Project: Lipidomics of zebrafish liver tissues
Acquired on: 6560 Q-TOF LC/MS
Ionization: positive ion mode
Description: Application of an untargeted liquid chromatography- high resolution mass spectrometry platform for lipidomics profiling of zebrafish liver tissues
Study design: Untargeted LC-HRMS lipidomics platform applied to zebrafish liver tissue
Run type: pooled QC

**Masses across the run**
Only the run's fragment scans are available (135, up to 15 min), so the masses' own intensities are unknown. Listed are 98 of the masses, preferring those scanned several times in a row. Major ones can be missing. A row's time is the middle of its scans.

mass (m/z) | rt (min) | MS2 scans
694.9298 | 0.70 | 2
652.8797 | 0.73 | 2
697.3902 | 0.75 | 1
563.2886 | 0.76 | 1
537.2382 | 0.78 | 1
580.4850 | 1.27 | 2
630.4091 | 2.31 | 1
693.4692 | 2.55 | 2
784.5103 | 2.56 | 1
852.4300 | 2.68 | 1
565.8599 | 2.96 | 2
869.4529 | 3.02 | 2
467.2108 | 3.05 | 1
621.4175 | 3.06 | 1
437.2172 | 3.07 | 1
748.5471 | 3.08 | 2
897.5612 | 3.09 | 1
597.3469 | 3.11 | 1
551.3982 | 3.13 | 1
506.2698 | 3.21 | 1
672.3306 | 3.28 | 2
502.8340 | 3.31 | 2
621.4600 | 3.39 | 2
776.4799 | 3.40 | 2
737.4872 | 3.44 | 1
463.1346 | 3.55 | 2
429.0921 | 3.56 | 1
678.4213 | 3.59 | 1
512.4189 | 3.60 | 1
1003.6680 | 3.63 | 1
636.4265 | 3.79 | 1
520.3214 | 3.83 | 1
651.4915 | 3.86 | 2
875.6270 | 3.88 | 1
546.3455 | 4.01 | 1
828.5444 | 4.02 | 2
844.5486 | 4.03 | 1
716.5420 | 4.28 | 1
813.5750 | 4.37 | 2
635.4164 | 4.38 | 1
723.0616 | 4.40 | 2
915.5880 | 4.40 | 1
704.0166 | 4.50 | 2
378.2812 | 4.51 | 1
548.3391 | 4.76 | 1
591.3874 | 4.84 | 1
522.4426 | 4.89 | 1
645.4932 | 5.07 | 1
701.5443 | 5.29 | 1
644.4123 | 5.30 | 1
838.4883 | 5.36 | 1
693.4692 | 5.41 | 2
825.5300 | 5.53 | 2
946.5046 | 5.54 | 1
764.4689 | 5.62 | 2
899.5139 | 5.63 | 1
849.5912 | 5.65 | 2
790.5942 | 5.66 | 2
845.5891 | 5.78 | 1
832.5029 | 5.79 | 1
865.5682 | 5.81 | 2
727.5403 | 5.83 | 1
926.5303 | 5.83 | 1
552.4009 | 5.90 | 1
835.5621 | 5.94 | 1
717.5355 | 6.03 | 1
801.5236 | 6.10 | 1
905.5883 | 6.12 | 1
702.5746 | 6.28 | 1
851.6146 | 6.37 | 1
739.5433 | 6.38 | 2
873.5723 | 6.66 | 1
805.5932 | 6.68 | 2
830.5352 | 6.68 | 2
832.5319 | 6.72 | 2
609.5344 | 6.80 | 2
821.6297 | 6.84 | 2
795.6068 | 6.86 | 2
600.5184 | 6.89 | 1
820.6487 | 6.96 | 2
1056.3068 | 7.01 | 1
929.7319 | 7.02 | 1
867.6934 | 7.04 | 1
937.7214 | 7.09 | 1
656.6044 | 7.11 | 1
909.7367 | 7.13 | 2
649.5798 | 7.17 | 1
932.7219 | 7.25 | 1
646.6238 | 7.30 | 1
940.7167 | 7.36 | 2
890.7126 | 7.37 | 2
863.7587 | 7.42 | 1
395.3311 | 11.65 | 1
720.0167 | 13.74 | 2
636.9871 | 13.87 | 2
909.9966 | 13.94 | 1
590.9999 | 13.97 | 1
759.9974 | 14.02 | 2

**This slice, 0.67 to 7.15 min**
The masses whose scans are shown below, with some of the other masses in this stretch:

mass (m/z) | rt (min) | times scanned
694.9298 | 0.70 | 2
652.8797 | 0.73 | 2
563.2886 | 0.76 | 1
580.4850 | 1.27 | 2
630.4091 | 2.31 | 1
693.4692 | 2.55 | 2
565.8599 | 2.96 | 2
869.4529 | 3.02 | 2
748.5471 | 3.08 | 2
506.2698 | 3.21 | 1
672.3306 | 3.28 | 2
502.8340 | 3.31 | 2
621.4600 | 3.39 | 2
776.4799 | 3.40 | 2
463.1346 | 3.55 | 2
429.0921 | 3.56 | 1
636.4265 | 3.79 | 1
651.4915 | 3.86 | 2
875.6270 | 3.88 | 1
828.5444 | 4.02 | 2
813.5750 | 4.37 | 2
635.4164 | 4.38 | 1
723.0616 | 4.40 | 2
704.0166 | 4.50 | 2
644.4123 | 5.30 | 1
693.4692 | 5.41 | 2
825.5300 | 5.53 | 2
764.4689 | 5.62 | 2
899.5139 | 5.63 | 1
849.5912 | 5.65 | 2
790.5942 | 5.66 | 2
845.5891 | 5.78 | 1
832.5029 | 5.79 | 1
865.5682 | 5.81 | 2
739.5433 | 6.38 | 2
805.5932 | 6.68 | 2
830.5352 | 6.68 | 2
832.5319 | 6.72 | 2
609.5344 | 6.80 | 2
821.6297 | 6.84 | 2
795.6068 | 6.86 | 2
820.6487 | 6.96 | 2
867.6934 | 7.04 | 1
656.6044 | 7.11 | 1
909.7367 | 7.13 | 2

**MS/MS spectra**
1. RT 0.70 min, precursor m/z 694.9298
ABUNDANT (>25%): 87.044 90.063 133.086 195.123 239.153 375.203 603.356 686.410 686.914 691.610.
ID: Fragments with one fitting formula: 133.086 C6H13O3+, 87.044 C4H7O2+. Formula: undetermined. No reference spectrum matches.

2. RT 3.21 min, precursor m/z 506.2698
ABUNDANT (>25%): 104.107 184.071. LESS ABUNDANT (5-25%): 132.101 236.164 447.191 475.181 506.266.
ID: A weak lead: LPC 14:0, C22H46NO7P, [M+K]+.
Peaks:
  m/z 506.266 C22H46KNO7P+ (precursor)
  m/z 447.191 C19H37KO7P+ (loss of C3H9N)
  m/z 236.164 C14H22NO2+
  m/z 132.101 C6H14NO2+
  m/z 104.107 C5H14NO+

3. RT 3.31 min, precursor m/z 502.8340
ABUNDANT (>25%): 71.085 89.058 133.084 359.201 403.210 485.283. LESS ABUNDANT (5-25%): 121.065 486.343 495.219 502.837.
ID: Fragments with one fitting formula: 121.065 C8H9O+, 71.085 C5H11+. Formula: undetermined. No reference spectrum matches.

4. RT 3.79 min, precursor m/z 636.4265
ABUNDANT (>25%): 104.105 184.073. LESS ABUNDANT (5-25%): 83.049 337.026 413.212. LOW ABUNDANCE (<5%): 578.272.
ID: Tentative composition C32H63NO9P+.
Peaks:
  m/z 184.073 C5H15NO4P+
  m/z 83.049 C5H7O+

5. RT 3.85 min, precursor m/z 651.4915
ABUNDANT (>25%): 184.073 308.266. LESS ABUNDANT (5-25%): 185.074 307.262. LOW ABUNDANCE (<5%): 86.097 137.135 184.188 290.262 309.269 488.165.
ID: Probably SM 32:4;O2, C37H69N2O6P, as [M+H-H2O]+.
Peaks:
  m/z 307.262 C20H35O2+
  m/z 184.073 C5H15NO4P+

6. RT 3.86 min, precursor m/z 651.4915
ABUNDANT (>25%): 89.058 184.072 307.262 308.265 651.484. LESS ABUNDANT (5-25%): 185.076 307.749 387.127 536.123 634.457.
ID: Tentative composition C37H68N2O5P+. This scan alone may not settle the call.

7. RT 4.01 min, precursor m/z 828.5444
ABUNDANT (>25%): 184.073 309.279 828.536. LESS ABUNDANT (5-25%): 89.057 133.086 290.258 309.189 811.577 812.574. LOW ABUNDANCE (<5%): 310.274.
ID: Tentative composition C44H79NO11P+. This scan alone may not settle the call.
Structure candidates for C44H78NO11P [M+H]+, most likely first:
  0.26 CCCCCC=CCC1C(=CC2OC2CCCC(=O)OC(COC(=O)CCCCCCCCCCCCCCC)COP(=O)([O-])OCC[N+](C)(C)C)C(=O)CC1O
  0.04 CCC=CCC(O)C=CC1C2CC(OO2)C1CC=CCCCC(=O)OC(COC(=O)CCCCCCCCCCCCCCC)COP(=O)([O-])OCC[N+](C)(C)C
  0.70 other
Peaks:
  m/z 828.536 C44H79NO11P+ (precursor)
  m/z 310.274 C19H36NO2+
  m/z 309.279 C20H37O2+
  m/z 309.189 C14H29O7+
  m/z 184.073 C5H15NO4P+

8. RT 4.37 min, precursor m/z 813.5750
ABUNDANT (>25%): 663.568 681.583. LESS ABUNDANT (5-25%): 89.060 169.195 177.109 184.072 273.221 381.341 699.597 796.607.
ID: Fragments with one fitting formula: 169.195 C12H25+, 89.060 C4H9O2+. Formula: undetermined. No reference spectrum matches.

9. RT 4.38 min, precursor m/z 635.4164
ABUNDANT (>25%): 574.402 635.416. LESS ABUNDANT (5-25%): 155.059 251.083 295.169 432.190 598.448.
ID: A weak lead: PS 26:0, C32H62NO10P, [M+H-H2O]+. The selected precursor is its M+1 isotope peak.

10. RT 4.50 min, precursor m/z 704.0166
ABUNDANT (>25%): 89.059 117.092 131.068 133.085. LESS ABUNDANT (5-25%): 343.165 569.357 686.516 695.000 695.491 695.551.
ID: Fragments with one fitting formula: 117.092 C6H13O2+, 89.059 C4H9O2+. Formula: undetermined. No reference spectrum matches.

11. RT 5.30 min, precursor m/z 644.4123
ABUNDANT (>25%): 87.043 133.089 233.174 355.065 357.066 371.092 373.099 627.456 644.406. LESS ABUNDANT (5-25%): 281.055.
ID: Fragments with one fitting formula: 87.043 C4H7O2+. Formula: undetermined. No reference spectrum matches.

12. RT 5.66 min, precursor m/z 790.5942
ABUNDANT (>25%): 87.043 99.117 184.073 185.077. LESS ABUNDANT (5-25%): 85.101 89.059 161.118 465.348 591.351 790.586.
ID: Fragments with one fitting formula: 161.118 C8H17O3+, 99.117 C7H15+, 89.059 C4H9O2+, 87.043 C4H7O2+, 85.101 C6H13+. Formula: undetermined. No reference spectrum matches.

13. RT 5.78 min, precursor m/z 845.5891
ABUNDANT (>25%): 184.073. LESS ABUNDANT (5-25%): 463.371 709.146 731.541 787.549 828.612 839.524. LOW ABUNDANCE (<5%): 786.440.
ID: Tentative composition C48H82N2O8P+.
Peaks:
  m/z 184.073 C5H15NO4P+

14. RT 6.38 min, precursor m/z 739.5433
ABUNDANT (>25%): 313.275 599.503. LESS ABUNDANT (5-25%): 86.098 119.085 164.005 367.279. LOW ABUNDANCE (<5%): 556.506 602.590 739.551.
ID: Formula candidates: C41H76N2O7P+, score 0.14. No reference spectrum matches.

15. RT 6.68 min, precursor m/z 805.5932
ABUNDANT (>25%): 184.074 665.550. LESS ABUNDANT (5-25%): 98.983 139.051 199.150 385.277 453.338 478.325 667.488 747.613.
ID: A weak lead: SM 41:7;O3, C46H81N2O7P, [M+H]+.
Peaks:
  m/z 478.325 C24H49NO6P+

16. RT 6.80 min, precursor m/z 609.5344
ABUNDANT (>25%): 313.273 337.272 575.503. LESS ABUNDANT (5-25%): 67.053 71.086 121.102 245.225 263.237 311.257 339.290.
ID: Fragments with one fitting formula: 121.102 C9H13+, 71.086 C5H11+. Formula: undetermined. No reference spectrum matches.

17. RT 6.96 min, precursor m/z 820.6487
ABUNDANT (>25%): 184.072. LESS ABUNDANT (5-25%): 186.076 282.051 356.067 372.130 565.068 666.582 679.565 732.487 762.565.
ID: A weak lead: PS O-39:0, C45H90NO9P, [M+H]+.
Peaks:
  m/z 762.565 C41H81NO9P+ (loss of C4H10)
  m/z 679.565 C38H80O7P+ (loss of C7H11NO2)

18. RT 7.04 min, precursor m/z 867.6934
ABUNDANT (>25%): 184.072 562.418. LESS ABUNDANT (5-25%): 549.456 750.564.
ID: Tentative composition C48H97N2NaO7P+. Another ion of the same compound would help confirm this.
Peaks:
  m/z 562.418 C28H62NNaO6P+
  m/z 549.456 C31H62N2NaO4+

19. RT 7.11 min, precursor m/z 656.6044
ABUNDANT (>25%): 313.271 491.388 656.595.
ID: Probably Cer 41:2;O2, C41H79NO3, as [M+Na]+. Another ion of the same compound would help confirm this.
Peaks:
  m/z 656.595 C41H79NNaO3+ (precursor)
  m/z 313.271 C19H37O3+

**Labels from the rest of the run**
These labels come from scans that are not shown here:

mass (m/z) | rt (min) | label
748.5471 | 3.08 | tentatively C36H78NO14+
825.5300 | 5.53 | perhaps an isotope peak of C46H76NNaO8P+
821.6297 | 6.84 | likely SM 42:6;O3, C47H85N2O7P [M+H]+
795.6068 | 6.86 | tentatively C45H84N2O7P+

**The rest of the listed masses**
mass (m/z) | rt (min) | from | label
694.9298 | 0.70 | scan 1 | unknown
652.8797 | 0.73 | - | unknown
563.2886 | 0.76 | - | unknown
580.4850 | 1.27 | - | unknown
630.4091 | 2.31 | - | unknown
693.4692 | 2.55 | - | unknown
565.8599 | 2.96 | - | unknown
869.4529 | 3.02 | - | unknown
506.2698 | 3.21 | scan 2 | tentatively LPC 14:0, C22H46NO7P [M+K]+
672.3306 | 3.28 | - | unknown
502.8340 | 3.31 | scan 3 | unknown
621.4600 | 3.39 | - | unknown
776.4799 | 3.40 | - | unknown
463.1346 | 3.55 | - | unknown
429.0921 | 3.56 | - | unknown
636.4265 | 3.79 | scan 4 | tentatively C32H63NO9P+
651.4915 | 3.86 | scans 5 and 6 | likely SM 32:4;O2, C37H69N2O6P [M+H-H2O]+
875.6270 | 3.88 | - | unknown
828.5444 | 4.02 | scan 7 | tentatively C44H79NO11P+
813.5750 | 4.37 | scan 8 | unknown
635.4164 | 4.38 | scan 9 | perhaps an isotope peak of C32H61NO9P+
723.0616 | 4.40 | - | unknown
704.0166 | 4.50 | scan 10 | unknown
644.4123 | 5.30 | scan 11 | unknown
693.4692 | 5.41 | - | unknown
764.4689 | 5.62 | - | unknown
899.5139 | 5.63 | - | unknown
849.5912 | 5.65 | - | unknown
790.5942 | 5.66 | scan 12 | unknown
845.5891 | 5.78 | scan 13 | tentatively C48H82N2O8P+
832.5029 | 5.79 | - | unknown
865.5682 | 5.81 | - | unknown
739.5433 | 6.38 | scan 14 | unknown
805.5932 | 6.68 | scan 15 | tentatively SM 41:7;O3, C46H81N2O7P [M+H]+
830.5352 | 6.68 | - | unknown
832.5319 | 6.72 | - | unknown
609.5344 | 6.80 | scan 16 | unknown
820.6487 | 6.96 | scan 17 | tentatively PS O-39:0, C45H90NO9P [M+H]+
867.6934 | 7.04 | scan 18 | tentatively C48H97N2NaO7P+
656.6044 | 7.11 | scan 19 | likely Cer 41:2;O2, C41H79NO3 [M+Na]+
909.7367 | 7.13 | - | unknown